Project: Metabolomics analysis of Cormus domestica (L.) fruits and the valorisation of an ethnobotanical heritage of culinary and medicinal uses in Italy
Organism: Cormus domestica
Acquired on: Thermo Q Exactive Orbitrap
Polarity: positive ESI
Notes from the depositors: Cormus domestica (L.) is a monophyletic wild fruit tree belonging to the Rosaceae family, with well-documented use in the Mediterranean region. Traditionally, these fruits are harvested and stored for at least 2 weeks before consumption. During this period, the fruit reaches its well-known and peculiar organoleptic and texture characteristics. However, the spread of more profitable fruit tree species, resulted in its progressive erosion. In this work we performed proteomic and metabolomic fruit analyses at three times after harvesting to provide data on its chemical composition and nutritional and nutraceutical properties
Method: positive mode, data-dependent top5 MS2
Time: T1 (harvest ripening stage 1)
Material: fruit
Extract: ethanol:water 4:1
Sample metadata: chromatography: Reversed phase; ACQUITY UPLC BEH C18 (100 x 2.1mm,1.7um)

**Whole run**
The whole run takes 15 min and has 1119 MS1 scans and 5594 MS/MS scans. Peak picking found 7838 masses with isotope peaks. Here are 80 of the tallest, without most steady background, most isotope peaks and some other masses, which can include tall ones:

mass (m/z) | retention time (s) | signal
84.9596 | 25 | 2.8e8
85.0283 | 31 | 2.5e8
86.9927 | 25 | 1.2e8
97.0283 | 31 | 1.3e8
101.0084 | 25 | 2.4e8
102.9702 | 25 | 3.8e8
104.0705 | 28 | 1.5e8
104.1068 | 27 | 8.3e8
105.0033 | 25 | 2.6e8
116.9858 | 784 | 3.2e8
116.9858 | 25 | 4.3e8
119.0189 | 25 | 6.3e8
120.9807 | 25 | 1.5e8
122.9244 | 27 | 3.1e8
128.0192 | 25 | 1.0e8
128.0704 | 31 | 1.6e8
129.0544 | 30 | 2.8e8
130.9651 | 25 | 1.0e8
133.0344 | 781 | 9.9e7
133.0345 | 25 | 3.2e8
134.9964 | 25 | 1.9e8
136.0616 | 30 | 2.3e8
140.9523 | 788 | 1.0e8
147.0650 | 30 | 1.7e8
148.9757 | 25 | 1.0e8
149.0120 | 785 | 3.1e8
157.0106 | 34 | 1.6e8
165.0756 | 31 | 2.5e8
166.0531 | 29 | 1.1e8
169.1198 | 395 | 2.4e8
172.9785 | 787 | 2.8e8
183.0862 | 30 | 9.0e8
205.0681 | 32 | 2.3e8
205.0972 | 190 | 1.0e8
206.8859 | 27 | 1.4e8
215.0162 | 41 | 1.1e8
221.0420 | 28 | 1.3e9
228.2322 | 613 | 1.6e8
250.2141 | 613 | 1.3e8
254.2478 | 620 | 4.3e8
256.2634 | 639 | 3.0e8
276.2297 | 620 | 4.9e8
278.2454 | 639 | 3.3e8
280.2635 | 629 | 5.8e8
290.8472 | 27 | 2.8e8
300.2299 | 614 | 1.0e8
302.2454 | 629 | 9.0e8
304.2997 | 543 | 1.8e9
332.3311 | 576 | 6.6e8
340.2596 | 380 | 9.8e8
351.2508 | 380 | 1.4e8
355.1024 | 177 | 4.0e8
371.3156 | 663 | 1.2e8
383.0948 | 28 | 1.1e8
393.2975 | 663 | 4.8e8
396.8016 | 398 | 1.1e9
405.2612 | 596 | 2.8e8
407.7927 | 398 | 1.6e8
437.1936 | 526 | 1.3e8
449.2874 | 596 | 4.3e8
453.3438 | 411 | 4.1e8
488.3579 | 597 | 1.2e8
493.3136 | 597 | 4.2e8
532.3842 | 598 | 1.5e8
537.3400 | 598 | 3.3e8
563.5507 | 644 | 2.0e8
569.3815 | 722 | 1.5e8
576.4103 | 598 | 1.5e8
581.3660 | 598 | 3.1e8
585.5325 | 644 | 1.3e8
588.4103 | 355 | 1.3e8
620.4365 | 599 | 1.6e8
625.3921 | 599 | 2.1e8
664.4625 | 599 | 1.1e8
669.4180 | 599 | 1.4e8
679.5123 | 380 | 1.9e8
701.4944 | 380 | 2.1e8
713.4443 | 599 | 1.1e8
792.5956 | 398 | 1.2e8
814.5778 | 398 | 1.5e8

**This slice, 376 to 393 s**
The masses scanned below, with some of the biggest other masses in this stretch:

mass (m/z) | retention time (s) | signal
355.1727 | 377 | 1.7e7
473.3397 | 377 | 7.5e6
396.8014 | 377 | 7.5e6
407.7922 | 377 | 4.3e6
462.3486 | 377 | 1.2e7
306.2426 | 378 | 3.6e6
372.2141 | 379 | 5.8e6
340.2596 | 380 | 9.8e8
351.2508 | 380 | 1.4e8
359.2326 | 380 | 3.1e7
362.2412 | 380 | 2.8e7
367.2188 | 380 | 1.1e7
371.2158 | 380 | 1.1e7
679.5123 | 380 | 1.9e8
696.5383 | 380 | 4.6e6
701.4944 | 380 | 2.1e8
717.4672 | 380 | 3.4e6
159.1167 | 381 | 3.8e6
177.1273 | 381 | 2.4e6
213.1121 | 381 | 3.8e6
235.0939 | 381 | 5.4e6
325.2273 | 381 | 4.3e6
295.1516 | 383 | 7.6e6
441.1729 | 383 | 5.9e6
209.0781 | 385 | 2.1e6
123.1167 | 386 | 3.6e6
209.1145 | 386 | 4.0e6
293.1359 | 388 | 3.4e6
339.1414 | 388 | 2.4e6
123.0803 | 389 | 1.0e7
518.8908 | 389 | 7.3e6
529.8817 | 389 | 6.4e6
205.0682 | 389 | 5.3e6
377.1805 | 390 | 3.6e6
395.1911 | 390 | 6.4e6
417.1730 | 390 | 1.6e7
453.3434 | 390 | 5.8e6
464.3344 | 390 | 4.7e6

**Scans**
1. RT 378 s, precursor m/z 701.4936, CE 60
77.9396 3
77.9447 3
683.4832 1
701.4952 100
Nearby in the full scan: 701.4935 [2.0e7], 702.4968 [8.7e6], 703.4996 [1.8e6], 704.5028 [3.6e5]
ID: Ion formula probably C36H66N6NaO6+. This ion alone may not settle the call.

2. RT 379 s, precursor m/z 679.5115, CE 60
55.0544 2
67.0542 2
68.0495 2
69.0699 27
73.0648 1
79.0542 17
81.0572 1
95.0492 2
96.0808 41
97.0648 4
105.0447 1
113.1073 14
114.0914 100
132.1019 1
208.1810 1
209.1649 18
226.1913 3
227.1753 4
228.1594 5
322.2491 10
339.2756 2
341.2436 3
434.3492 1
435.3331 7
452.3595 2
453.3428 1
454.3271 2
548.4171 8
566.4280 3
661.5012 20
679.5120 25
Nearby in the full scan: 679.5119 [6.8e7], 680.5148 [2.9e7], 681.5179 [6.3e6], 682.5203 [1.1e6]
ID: Elutes with scan 1, and together they fit one molecule, C36H66N6O6, as [M+Na]+ there and [M+H]+ here. Likely O=C1CCCCCNC(=O)CCCCCNC(=O)CCCCCNC(=O)CCCCCNC(=O)CCCCCNC(=O)CCCCCN1 (C36H66N6O6, [M+H]+). Class: Lactams.
Fragment ions:
69.0699 = C5H9+
79.0542 = C6H7+
96.0808 = C6H10N+
113.1073 = C6H13N2+
114.0914 = C6H12NO+
209.1649 = C12H21N2O+
228.1594 = C12H22NO3+
322.2491 = C18H32N3O2+
435.3331 = C24H43N4O3+
548.4171 = C30H54N5O4+
661.5012 = C36H65N6O5+ (loss of H2O)
679.5120 = precursor
Structure candidates for C36H66N6O6 [M+H]+, most likely first:
O=C1CCCCCNC(=O)CCCCCNC(=O)CCCCCNC(=O)CCCCCNC(=O)CCCCCNC(=O)CCCCCN1: 0.73
not listed: 0.27

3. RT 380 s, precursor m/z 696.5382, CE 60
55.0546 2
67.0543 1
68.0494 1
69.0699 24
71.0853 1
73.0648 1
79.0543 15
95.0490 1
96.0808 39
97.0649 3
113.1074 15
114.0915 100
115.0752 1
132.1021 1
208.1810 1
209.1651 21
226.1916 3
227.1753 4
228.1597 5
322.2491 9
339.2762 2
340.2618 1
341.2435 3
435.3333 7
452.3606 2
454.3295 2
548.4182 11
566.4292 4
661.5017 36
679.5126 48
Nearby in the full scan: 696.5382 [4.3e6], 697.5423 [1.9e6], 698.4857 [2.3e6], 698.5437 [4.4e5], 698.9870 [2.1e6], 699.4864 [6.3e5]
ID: Comes out with scan 2, and together they fit one molecule, C36H66N6O6, as [M+H]+ there and [M+NH4]+ here. [M+NH4]+ of C36H66N6O6; best candidate, uncertain: O=C1CCCCCNC(=O)CCCCCNC(=O)CCCCCNC(=O)CCCCCNC(=O)CCCCCNC(=O)CCCCCN1.
Fragment ions:
69.0699 = C5H9+
79.0543 = C6H7+
96.0808 = C6H10N+
113.1074 = C6H13N2+
114.0915 = C6H12NO+
209.1651 = C12H21N2O+
227.1753 = C12H23N2O2+
228.1597 = C12H22NO3+
322.2491 = C18H32N3O2+
435.3333 = C24H43N4O3+
548.4182 = C30H54N5O4+
566.4292 = C30H56N5O5+
661.5017 = C36H65N6O5+ (loss of H2O + NH3)
679.5126 = C36H67N6O6+ (loss of NH3)
Structure candidates for C36H66N6O6 [M+NH4]+, most likely first:
O=C1CCCCCNC(=O)CCCCCNC(=O)CCCCCNC(=O)CCCCCNC(=O)CCCCCNC(=O)CCCCCN1: 0.58
not listed: 0.42

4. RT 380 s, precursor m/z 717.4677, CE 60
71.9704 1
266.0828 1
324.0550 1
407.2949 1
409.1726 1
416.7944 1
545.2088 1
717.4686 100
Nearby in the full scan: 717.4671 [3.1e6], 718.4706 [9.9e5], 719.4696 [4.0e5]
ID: Appears at about the same time as scan 2, and the two masses fit one molecule, C36H66N6O6, as [M+H]+ there and [M+K]+ here. [M+K]+ of C36H66N6O6; best candidate, uncertain: O=C1CCCCCNC(=O)CCCCCNC(=O)CCCCCNC(=O)CCCCCNC(=O)CCCCCNC(=O)CCCCCN1. This ion alone may not settle the call.
Fragment ions:
266.0828 = C14H15KN2O+•
407.2949 = C26H42KN+•
409.1726 = C16H28KN5O5+•
717.4686 = precursor

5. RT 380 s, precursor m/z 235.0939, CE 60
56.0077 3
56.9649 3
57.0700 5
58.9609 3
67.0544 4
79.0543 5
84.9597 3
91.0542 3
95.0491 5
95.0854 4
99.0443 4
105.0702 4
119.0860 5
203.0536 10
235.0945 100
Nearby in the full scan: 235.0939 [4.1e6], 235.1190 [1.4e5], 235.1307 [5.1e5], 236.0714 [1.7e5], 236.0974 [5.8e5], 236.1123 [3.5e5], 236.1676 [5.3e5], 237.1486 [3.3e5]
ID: C11H16NaO4+; most likely C11H16O4 as [M+Na]+. No structure assigned. A better scan would help confirm this.
Fragment ions:
57.0700 = C4H9+
67.0544 = C5H7+
79.0543 = C6H7+
91.0542 = C7H7+
95.0491 = C6H7O+
95.0854 = C7H11+
99.0443 = C5H7O2+
105.0702 = C8H9+
119.0860 = C9H11+
235.0945 = precursor

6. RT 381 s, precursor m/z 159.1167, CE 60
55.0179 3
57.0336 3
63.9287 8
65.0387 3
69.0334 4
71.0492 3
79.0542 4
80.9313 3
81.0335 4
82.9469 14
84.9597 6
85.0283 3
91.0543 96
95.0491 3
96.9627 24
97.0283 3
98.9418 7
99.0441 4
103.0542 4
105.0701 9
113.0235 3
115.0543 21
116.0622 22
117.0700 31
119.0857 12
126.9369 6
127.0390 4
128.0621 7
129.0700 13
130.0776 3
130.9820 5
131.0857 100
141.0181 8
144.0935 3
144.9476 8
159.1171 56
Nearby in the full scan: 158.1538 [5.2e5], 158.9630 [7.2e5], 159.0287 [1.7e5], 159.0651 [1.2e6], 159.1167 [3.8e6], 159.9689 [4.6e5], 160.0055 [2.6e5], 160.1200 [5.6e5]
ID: Ion formula probably C12H15+.
Fragment ions:
79.0542 = C6H7+ (loss of C6H8)
91.0543 = C7H7+ (loss of C5H8)
103.0542 = C8H7+ (loss of C4H8)
105.0701 = C8H9+ (loss of C4H6)
115.0543 = C9H7+ (loss of C3H8)
116.0622 = C9H8+•
117.0700 = C9H9+ (loss of C3H6)
119.0857 = C9H11+ (loss of C3H4)
129.0700 = C10H9+ (loss of C2H6)
131.0857 = C10H11+ (loss of C2H4)
159.1171 = precursor

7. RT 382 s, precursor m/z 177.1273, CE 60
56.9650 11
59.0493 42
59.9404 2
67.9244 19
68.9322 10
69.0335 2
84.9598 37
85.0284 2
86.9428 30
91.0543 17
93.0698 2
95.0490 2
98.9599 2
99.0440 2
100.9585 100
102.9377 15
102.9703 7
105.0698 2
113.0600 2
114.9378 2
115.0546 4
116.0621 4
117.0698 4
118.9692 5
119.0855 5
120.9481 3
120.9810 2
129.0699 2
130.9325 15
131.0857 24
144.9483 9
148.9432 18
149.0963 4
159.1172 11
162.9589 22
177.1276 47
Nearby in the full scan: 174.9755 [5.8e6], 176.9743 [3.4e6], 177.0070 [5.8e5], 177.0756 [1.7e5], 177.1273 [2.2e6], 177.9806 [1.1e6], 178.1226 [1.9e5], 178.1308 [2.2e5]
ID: Ion formula probably C12H17O+. Some main peaks are unassigned, so the spectrum may be mixed. The spectrum may be mixed.

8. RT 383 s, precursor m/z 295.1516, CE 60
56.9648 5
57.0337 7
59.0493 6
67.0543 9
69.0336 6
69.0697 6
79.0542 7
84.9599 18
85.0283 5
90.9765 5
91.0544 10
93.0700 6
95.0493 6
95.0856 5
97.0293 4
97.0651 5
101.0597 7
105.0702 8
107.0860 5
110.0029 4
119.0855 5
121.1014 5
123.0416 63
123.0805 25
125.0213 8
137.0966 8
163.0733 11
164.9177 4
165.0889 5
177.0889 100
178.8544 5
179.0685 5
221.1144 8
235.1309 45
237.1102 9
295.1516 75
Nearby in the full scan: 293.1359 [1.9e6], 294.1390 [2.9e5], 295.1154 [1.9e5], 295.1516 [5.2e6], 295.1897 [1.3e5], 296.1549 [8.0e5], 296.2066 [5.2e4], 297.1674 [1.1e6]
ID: Ion formula probably C14H24NaO5+.
Fragment ions:
57.0337 = C3H5O+
59.0493 = C3H7O+
67.0543 = C5H7+
69.0336 = C4H5O+
69.0697 = C5H9+
79.0542 = C6H7+
85.0283 = C4H5O2+
91.0544 = C7H7+
93.0700 = C7H9+
95.0493 = C6H7O+
95.0856 = C7H11+
97.0651 = C6H9O+
101.0597 = C5H9O2+
105.0702 = C8H9+
107.0860 = C8H11+
119.0855 = C9H11+
121.1014 = C9H13+
123.0416 = C5H8NaO2+
123.0805 = C8H11O+
125.0213 = C4H6NaO3+
137.0966 = C9H13O+
163.0733 = C8H12NaO2+
165.0889 = C8H14NaO2+
177.0889 = C9H14NaO2+
179.0685 = C8H12NaO3+
221.1144 = C11H18NaO3+ (loss of C3H6O2)
235.1309 = C12H20NaO3+ (loss of C2H4O2)
237.1102 = C11H18NaO4+ (loss of C3H6O)
295.1516 = precursor

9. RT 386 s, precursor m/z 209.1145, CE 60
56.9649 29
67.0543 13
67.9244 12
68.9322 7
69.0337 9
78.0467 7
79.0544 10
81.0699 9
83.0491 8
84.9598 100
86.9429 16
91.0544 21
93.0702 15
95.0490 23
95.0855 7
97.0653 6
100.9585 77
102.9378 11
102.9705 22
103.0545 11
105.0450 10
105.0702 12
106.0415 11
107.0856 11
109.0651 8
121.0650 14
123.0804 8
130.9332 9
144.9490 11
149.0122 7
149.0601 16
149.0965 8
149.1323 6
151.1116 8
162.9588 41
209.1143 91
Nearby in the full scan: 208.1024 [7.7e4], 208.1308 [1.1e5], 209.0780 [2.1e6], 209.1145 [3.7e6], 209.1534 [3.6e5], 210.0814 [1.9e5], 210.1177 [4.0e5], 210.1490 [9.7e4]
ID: Ion formula probably C10H18NaO3+. Some main peaks are unassigned, so the spectrum may be mixed.

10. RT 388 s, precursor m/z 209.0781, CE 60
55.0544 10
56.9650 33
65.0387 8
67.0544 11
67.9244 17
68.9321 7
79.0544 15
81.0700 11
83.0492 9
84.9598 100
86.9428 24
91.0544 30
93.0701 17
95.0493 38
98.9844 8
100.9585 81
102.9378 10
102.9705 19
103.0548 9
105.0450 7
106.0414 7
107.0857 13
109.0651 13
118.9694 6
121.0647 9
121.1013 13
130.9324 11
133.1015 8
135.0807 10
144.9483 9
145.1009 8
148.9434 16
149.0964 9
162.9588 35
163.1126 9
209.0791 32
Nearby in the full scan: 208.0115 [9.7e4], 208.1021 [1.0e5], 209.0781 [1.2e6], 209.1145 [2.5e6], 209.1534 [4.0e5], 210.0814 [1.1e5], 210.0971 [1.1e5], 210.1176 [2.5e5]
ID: The ion is C9H14NaO4+. Possibly formed in the source. Some main peaks are unassigned, so the spectrum may be mixed. The spectrum may be mixed.

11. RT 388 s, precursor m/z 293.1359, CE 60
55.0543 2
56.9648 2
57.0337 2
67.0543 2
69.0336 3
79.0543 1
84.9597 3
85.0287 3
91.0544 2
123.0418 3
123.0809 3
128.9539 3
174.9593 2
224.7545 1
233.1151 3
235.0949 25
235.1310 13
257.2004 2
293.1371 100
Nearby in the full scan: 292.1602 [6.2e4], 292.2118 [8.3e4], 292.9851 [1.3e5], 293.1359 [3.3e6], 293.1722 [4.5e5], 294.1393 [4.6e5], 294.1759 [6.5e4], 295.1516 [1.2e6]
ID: Ion formula probably C14H22NaO5+.
Fragment ions:
55.0543 = C4H7+
57.0337 = C3H5O+
67.0543 = C5H7+
69.0336 = C4H5O+
79.0543 = C6H7+
85.0287 = C4H5O2+
91.0544 = C7H7+
123.0418 = C5H8NaO2+
123.0809 = C8H11O+
233.1151 = C12H18NaO3+ (loss of C2H4O2)
235.0949 = C11H16NaO4+ (loss of C3H6O)
235.1310 = C12H20NaO3+ (loss of C2H2O2)
293.1371 = precursor

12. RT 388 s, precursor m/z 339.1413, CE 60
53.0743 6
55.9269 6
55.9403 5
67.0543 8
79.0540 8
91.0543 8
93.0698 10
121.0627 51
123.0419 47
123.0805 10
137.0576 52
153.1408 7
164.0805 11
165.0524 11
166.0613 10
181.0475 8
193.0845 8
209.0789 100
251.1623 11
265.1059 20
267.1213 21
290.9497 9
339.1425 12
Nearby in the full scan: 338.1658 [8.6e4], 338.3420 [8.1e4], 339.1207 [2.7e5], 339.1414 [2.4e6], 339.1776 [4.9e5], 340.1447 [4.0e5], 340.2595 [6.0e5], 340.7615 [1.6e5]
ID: C15H24NaO7+; most likely C15H24O7 as [M+Na]+. No structure assigned.
Fragment ions:
67.0543 = C5H7+
79.0540 = C6H7+
91.0543 = C7H7+
93.0698 = C7H9+
121.0627 = C6H10NaO+
123.0419 = C5H8NaO2+
123.0805 = C8H11O+
137.0576 = C6H10NaO2+
165.0524 = C7H10NaO3+
181.0475 = C7H10NaO4+
193.0845 = C9H14NaO3+
209.0789 = C9H14NaO4+
251.1623 = C13H24NaO3+ (loss of C2O4)
267.1213 = C12H20NaO5+ (loss of C3H4O2)
339.1425 = precursor

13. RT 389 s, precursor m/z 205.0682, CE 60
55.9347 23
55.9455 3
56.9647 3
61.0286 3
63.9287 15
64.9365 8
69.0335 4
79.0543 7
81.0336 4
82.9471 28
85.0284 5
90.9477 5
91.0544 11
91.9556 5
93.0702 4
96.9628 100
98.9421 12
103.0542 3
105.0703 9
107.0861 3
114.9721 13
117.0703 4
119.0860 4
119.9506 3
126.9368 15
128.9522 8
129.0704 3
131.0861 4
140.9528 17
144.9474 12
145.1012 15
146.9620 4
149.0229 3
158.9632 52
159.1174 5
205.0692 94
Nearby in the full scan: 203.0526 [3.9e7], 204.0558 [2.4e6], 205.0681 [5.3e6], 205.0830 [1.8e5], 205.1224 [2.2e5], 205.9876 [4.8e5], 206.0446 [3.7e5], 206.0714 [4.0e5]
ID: Ion formula probably C6H14NaO6+. Some main peaks are unassigned, so the spectrum may be mixed.

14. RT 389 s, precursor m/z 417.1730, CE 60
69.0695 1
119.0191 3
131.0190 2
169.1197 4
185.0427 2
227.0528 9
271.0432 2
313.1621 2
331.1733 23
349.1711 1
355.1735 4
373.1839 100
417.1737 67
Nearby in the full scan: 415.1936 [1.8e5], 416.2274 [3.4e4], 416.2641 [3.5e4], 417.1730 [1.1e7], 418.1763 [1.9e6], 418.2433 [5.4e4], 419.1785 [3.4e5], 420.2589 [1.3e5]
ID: C17H30NaO10+; most likely C17H30O10 as [M+Na]+. No structure assigned. Class: Fatty Acyls.
Fragment ions:
169.1197 = C8H18NaO2+
227.0528 = C8H12NaO6+
331.1733 = C14H28NaO7+ (loss of C3H2O3)
373.1839 = C16H30NaO8+ (loss of CO2)
417.1737 = precursor

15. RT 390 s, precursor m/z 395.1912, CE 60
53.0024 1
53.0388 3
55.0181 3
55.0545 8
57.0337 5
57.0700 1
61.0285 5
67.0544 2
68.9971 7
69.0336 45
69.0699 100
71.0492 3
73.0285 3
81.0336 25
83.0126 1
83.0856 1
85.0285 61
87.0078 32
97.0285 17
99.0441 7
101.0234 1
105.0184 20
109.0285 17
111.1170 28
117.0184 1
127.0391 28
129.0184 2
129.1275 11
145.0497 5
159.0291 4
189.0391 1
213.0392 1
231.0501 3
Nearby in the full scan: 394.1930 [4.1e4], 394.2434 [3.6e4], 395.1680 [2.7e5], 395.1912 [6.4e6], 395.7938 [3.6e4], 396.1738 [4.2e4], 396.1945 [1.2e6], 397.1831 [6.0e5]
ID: Elutes with scan 14, and the two masses fit one molecule, C17H30O10, as [M+Na]+ there and [M+H]+ here. That would make the ion C17H31O10+.
Fragment ions:
53.0024 = C3HO+
53.0388 = C4H5+
55.0545 = C4H7+
57.0337 = C3H5O+
61.0285 = C2H5O2+
67.0544 = C5H7+
68.9971 = C3HO2+
69.0336 = C4H5O+
69.0699 = C5H9+
73.0285 = C3H5O2+
81.0336 = C5H5O+
83.0856 = C6H11+
85.0285 = C4H5O2+
87.0078 = C3H3O3+
97.0285 = C5H5O2+
99.0441 = C5H7O2+
105.0184 = C3H5O4+
109.0285 = C6H5O2+
111.1170 = C8H15+
117.0184 = C4H5O4+
127.0391 = C6H7O3+
145.0497 = C6H9O4+

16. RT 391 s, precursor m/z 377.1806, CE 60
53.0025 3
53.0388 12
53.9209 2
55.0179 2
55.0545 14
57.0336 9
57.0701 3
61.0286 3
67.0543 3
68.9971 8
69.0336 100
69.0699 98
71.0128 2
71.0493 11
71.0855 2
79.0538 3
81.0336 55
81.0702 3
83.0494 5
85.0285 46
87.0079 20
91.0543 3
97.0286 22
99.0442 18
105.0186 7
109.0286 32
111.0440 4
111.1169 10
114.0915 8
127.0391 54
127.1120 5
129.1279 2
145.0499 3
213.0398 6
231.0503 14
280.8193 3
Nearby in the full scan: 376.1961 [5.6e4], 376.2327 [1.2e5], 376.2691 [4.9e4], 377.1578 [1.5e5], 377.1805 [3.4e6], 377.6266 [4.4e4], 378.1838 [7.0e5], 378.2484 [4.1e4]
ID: The ion is C17H29O9+. Class: Fatty Acyls.
Fragment ions:
53.0388 = C4H5+
55.0545 = C4H7+
57.0336 = C3H5O+
68.9971 = C3HO2+
69.0336 = C4H5O+
69.0699 = C5H9+
71.0493 = C4H7O+
81.0336 = C5H5O+
83.0494 = C5H7O+
85.0285 = C4H5O2+
87.0079 = C3H3O3+
97.0286 = C5H5O2+
99.0442 = C5H7O2+
105.0186 = C3H5O4+
109.0286 = C6H5O2+
111.1169 = C8H15+
127.0391 = C6H7O3+
127.1120 = C8H15O+
231.0503 = C9H11O7+

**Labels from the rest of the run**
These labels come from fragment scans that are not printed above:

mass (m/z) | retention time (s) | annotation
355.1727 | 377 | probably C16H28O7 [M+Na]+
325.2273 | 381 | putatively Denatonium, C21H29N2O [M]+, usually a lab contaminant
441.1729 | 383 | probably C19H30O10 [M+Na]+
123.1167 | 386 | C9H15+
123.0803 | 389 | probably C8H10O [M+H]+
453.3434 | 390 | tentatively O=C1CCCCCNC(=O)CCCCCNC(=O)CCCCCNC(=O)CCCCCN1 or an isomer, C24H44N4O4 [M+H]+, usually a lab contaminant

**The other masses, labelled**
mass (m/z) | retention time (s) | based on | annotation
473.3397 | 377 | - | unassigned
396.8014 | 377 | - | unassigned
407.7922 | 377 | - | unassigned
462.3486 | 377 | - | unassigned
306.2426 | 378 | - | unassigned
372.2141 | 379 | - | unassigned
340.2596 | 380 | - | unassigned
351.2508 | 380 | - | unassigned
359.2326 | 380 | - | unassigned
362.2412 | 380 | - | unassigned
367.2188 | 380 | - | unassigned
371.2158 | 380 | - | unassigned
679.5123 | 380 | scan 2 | likely O=C1CCCCCNC(=O)CCCCCNC(=O)CCCCCNC(=O)CCCCCNC(=O)CCCCCNC(=O)CCCCCN1, C36H66N6O6 [M+H]+, usually a lab contaminant
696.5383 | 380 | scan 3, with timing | probably [M+NH4]+ of the molecule that gives 679.5123 (C36H66N6O6), usually a lab contaminant
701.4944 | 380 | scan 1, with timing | probably [M+Na]+ of the molecule that gives 679.5123 (C36H66N6O6), usually a lab contaminant
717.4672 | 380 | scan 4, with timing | probably [M+K]+ of the molecule that gives 679.5123 (C36H66N6O6), usually a lab contaminant
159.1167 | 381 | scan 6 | tentatively C12H15+
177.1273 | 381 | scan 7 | tentatively C12H17O+ (the spectrum may be mixed)
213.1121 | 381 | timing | probably [M+H]+ of the molecule that gives 235.0939 (C11H16O4)
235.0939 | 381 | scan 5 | probably C11H16O4 [M+Na]+
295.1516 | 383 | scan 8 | tentatively C14H24NaO5+
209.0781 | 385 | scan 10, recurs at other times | probably C9H14NaO4+ (the spectrum may be mixed) (perhaps background, or a peak's tail)
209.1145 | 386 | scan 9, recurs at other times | tentatively C10H18NaO3+ (the spectrum may be mixed) (perhaps background, or a peak's tail)
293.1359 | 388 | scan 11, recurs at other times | tentatively C14H22NaO5+ (perhaps background, or a peak's tail)
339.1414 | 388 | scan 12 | probably C15H24O7 [M+Na]+
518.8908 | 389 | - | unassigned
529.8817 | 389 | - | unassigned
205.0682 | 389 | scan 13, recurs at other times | tentatively C6H14NaO6+ (the spectrum may be mixed) (perhaps background, or a peak's tail)
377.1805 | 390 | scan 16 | C17H29O9+
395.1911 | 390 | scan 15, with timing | probably [M+H]+ of the molecule that gives 417.1730 (C17H30O10)
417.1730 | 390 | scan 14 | probably C17H30O10 [M+Na]+
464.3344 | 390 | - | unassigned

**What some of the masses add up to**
- At 380 s, 4 masses probably come from one molecule, likely O=C1CCCCCNC(=O)CCCCCNC(=O)CCCCCNC(=O)CCCCCNC(=O)CCCCCNC(=O)CCCCCN1 (C36H66N6O6), usually a lab contaminant: 679.5123 [M+H]+, 701.4944 [M+Na]+, 696.5383 [M+NH4]+ and 717.4672 [M+K]+.
- At 381 s, 2 masses probably come from one molecule, C11H16O4: 235.0939 [M+Na]+ and 213.1121 [M+H]+.
- At 390 s, 2 masses probably come from one molecule, C17H30O10: 417.1730 [M+Na]+ and 395.1911 [M+H]+.